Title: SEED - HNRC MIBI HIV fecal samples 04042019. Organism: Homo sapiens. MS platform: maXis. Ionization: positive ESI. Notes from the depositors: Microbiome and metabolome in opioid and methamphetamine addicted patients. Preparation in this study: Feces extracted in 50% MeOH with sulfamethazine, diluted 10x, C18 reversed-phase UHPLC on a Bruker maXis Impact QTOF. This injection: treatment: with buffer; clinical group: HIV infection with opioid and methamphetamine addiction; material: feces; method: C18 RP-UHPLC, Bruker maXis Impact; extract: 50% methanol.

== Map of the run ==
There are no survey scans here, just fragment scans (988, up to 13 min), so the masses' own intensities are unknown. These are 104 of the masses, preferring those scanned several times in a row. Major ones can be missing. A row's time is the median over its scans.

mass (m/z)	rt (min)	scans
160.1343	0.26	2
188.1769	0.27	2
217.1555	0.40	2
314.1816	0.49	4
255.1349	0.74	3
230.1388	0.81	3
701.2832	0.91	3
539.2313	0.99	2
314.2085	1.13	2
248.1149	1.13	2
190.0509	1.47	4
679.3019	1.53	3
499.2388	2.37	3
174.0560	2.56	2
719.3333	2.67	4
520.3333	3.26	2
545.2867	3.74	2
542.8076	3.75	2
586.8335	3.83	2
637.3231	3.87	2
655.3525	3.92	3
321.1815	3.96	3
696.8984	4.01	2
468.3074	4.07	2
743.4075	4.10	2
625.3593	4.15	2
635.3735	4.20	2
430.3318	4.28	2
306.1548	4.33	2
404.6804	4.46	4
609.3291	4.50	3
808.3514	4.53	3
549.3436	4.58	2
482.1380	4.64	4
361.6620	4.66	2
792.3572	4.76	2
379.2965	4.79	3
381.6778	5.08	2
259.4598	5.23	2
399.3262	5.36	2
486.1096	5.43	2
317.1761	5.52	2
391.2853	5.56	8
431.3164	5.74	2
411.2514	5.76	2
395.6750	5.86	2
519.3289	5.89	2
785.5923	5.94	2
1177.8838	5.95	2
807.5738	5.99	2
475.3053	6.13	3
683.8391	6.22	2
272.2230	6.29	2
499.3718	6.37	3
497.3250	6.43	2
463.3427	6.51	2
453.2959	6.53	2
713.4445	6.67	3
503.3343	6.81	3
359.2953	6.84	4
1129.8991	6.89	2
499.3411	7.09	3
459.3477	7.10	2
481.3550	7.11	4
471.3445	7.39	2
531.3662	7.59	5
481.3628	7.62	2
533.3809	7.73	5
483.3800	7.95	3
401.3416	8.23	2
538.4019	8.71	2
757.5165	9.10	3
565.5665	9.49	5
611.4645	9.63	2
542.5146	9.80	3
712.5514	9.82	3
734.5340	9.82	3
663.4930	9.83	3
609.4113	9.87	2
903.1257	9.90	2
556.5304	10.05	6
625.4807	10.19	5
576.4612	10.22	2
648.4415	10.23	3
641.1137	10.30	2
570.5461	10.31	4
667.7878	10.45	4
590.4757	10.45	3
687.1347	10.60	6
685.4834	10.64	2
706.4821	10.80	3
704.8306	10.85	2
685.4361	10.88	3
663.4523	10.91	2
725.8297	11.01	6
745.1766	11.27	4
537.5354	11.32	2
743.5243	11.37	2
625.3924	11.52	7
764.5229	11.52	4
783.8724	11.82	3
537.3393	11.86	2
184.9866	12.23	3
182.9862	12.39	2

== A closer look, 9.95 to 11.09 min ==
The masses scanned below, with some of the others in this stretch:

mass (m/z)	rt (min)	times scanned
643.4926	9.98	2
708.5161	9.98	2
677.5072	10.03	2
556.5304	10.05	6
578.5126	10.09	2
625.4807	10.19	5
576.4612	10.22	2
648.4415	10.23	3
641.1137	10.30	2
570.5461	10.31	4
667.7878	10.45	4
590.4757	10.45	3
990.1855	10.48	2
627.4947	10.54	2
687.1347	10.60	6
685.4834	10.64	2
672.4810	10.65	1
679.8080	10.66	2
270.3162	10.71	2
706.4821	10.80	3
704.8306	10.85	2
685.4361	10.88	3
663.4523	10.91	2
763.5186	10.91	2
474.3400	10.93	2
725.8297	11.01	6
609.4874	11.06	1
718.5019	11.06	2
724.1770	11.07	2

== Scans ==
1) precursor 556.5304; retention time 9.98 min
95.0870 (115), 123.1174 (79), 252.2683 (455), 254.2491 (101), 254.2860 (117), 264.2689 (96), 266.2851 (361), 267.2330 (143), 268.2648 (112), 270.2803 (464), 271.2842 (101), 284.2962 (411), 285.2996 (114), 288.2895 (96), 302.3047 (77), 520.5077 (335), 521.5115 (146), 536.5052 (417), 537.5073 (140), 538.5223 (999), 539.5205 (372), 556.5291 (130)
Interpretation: C34H70NO4+; most likely C34H69NO4 as [M+H]+. No structure assigned.
Assigned peaks: m/z 556.5291 C34H70NO4+ (precursor) | m/z 538.5223 C34H68NO3+ (H2O lost) | m/z 520.5077 C34H66NO2+ (2 H2O lost) | m/z 302.3047 C18H40NO2+ | m/z 288.2895 C17H38NO2+ | m/z 284.2962 C18H38NO+ | m/z 270.2803 C17H36NO+ | m/z 268.2648 C17H34NO+ | m/z 267.2330 C17H31O2+ | m/z 266.2851 C18H36N+ | m/z 264.2689 C18H34N+ | m/z 254.2860 C17H36N+ | m/z 254.2491 C16H32NO+ | m/z 252.2683 C17H34N+ | m/z 123.1174 C9H15+ | m/z 95.0870 C7H11+

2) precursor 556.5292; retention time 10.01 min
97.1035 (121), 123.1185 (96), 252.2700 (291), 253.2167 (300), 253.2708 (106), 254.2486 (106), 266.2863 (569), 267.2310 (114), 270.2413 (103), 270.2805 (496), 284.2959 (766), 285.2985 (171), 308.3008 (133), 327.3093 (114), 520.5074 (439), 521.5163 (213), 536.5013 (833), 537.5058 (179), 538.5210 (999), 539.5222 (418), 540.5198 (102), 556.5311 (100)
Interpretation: C34H70NO4+; most likely C34H69NO4 as [M+H]+. No structure assigned.
Assigned peaks: m/z 556.5311 C34H70NO4+ (precursor) | m/z 538.5210 C34H68NO3+ (H2O lost) | m/z 520.5074 C34H66NO2+ (2 H2O lost) | m/z 284.2959 C18H38NO+ | m/z 270.2805 C17H36NO+ | m/z 266.2863 C18H36N+ | m/z 254.2486 C16H32NO+ | m/z 253.2167 C16H29O2+ | m/z 252.2700 C17H34N+ | m/z 123.1185 C9H15+ | m/z 97.1035 C7H13+

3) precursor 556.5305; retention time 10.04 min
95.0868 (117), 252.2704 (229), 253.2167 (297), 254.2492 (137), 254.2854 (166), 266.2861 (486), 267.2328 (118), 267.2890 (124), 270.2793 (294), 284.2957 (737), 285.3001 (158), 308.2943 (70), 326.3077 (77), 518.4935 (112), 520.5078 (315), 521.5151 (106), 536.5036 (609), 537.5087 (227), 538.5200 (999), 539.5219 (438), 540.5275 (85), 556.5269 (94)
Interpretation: Probably Cer 34:0;O3, C34H69NO4, as [M+H]+.
Assigned peaks: m/z 538.5200 C34H68NO3+ (H2O lost) | m/z 520.5078 C34H66NO2+ (2 H2O lost) | m/z 326.3077 C20H40NO2+ | m/z 284.2957 C18H38NO+ | m/z 270.2793 C17H36NO+ | m/z 267.2328 C17H31O2+ | m/z 266.2861 C18H36N+ | m/z 254.2854 C17H36N+ | m/z 254.2492 C16H32NO+ | m/z 253.2167 C16H29O2+ | m/z 252.2704 C17H34N+ | m/z 95.0868 C7H11+

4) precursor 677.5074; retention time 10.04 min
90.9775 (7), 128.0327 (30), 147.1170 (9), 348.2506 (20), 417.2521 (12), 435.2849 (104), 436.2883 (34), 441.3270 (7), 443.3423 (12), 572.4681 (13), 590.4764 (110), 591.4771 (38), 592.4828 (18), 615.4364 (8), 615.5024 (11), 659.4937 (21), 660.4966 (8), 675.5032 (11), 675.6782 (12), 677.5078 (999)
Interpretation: C37H70N2NaO7+; most likely C37H70N2O7 as [M+Na]+. No structure assigned.
Assigned peaks: m/z 443.3423 C25H47O6+ | m/z 441.3270 C25H45O6+ | m/z 435.2849 C22H40N2NaO5+ | m/z 348.2506 C19H35NNaO3+ | m/z 128.0327 C3H7NNaO3+
Chance of each structure for C37H70N2O7 [M+Na]+: 0.48 CC(C)CCCCCCCCCCCC(=O)OC(CCCCCCCCCCCC(C)C)CC(=O)NCC(=O)NC(CO)C(=O)O | 0.07 NAGlySer 15:0/17:0, CCCCCCCCCCCCCCC(=O)OC(CCCCCCCC)CCCCCCCC(=O)NCC(=O)NC(CO)C(=O)O | 0.05 CCCC(C)CCCCCCCCCC(CC(=O)NCC(=O)NC(CO)C(=O)O)OC(=O)CCCCCCCCCCCC(C)C | 0.40 not listed

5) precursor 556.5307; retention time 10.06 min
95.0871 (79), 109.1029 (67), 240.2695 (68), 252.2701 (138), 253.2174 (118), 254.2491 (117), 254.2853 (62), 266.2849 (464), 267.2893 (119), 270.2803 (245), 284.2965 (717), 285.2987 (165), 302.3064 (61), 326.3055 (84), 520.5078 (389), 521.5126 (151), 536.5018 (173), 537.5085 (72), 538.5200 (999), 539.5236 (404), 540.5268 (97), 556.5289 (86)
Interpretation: Probably Cer 34:0;O3, C34H69NO4, as [M+H]+.
Assigned peaks: m/z 556.5289 C34H70NO4+ (precursor) | m/z 538.5200 C34H68NO3+ (H2O lost) | m/z 520.5078 C34H66NO2+ (2 H2O lost) | m/z 326.3055 C20H40NO2+ | m/z 302.3064 C18H40NO2+ | m/z 284.2965 C18H38NO+ | m/z 270.2803 C17H36NO+ | m/z 266.2849 C18H36N+ | m/z 254.2853 C17H36N+ | m/z 254.2491 C16H32NO+ | m/z 253.2174 C16H29O2+ | m/z 252.2701 C17H34N+ | m/z 240.2695 C16H34N+ | m/z 109.1029 C8H13+ | m/z 95.0871 C7H11+

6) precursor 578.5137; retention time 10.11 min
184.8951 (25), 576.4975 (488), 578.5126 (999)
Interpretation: Elutes with scan 3, and the two masses fit one molecule, C34H69NO4, as [M+H]+ there and [M+Na]+ here. The ion is then C34H69NNaO4+.

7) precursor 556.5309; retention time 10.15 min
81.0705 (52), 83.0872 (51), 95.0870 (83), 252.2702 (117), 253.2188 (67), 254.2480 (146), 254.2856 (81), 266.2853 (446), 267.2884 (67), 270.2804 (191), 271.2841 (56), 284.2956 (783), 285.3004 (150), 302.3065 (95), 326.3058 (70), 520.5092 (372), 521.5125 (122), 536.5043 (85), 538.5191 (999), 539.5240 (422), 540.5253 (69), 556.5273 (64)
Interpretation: Probably Cer 34:0;O3, C34H69NO4, as [M+H]+.
Assigned peaks: m/z 556.5273 C34H70NO4+ (precursor) | m/z 538.5191 C34H68NO3+ (H2O lost) | m/z 520.5092 C34H66NO2+ (2 H2O lost) | m/z 326.3058 C20H40NO2+ | m/z 302.3065 C18H40NO2+ | m/z 284.2956 C18H38NO+ | m/z 270.2804 C17H36NO+ | m/z 266.2853 C18H36N+ | m/z 254.2856 C17H36N+ | m/z 254.2480 C16H32NO+ | m/z 253.2188 C16H29O2+ | m/z 252.2702 C17H34N+ | m/z 95.0870 C7H11+ | m/z 83.0872 C6H11+ | m/z 81.0705 C6H9+

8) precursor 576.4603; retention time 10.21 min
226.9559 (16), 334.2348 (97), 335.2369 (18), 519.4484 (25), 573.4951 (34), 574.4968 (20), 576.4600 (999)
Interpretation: Ion formula probably C35H62NO5+. This scan alone may not settle the call.

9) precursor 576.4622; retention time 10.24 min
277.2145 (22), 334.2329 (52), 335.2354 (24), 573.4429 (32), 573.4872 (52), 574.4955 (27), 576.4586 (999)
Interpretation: The ion is C33H63NNaO5+. This scan alone may not settle the call.

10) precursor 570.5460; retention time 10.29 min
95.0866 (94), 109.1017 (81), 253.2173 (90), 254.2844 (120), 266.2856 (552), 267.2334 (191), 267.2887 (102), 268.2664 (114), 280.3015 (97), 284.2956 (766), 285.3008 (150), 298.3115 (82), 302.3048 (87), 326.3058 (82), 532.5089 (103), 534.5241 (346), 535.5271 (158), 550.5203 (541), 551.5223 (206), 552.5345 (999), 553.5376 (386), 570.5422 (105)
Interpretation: Tentatively the lipid Cer 35:0;O3 (C35H71NO4, [M+H]+).
Assigned peaks: m/z 552.5345 C35H70NO3+ (H2O lost) | m/z 534.5241 C35H68NO2+ (2 H2O lost) | m/z 326.3058 C20H40NO2+ | m/z 302.3048 C18H40NO2+ | m/z 298.3115 C19H40NO+ | m/z 284.2956 C18H38NO+ | m/z 280.3015 C19H38N+ | m/z 268.2664 C17H34NO+ | m/z 267.2334 C17H31O2+ | m/z 266.2856 C18H36N+ | m/z 254.2844 C17H36N+ | m/z 253.2173 C16H29O2+ | m/z 109.1017 C8H13+ | m/z 95.0866 C7H11+

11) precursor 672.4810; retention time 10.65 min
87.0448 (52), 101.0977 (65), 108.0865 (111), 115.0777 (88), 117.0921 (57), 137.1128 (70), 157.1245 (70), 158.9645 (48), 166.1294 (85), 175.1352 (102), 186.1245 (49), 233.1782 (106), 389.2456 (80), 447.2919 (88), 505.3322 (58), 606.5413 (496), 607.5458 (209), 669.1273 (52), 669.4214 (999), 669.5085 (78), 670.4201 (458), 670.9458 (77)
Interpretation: By mass alone: 115.0777 C6H11O2+, 87.0448 C4H7O2+.

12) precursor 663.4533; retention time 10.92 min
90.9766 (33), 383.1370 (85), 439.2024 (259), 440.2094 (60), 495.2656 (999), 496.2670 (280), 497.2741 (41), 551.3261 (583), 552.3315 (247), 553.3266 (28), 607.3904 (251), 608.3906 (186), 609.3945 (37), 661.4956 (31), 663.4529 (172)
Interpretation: [M+H]+ of Tris(2,4-di-tert-butylphenyl)phosphate (C42H63O4P); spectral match. CC(C)(C)c1ccc(OP(=O)(Oc2ccc(C(C)(C)C)cc2C(C)(C)C)Oc2ccc(C(C)(C)C)cc2C(C)(C)C)c(C(C)(C)C)c1.
Assigned peaks: m/z 663.4529 C42H64O4P+ (precursor) | m/z 607.3904 C38H56O4P+ (C4H8 lost) | m/z 495.2656 C30H40O4P+ | m/z 439.2024 C26H32O4P+

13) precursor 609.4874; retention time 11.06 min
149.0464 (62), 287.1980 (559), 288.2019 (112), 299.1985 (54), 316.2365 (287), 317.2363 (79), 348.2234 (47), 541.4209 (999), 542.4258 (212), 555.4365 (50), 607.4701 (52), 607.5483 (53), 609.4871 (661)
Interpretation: Tentative formulas, best first: C32H69N2O6S+, score 0.14.

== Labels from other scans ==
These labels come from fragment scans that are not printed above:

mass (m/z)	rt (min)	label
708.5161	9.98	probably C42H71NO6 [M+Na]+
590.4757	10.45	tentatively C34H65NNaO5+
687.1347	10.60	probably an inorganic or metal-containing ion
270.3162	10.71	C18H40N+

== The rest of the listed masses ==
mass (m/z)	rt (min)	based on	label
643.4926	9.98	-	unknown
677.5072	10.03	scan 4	probably C37H70N2O7 [M+Na]+
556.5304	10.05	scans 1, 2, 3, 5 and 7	likely Cer 34:0;O3, C34H69NO4 [M+H]+
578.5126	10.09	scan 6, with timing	probably [M+Na]+ of the molecule that gives 556.5304 (likely Cer 34:0;O3)
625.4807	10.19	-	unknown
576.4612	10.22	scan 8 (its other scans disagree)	tentatively C35H62NO5+
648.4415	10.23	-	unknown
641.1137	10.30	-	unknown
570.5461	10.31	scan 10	tentatively Cer 35:0;O3, C35H71NO4 [M+H]+
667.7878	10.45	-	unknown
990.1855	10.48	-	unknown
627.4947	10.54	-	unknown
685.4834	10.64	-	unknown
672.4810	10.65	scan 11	unknown
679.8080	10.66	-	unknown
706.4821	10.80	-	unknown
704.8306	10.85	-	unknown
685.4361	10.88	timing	probably [M+Na]+ of the molecule that gives 663.4523 (putatively Tris(2,4-di-tert-butylphenyl)phosphate), usually a lab contaminant
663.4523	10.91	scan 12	putatively Tris(2,4-di-tert-butylphenyl)phosphate, C42H63O4P [M+H]+, usually a lab contaminant
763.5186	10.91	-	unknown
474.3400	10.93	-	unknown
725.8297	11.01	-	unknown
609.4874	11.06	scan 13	unknown
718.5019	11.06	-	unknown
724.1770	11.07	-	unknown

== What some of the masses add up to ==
- At 10.05 min, 2 masses probably come from one molecule, likely Cer 34:0;O3 (C34H69NO4): 556.5304 [M+H]+ and 578.5126 [M+Na]+.
- At 10.91 min, 2 masses probably come from one molecule, putatively Tris(2,4-di-tert-butylphenyl)phosphate (C42H63O4P), usually a lab contaminant: 663.4523 [M+H]+ and 685.4361 [M+Na]+.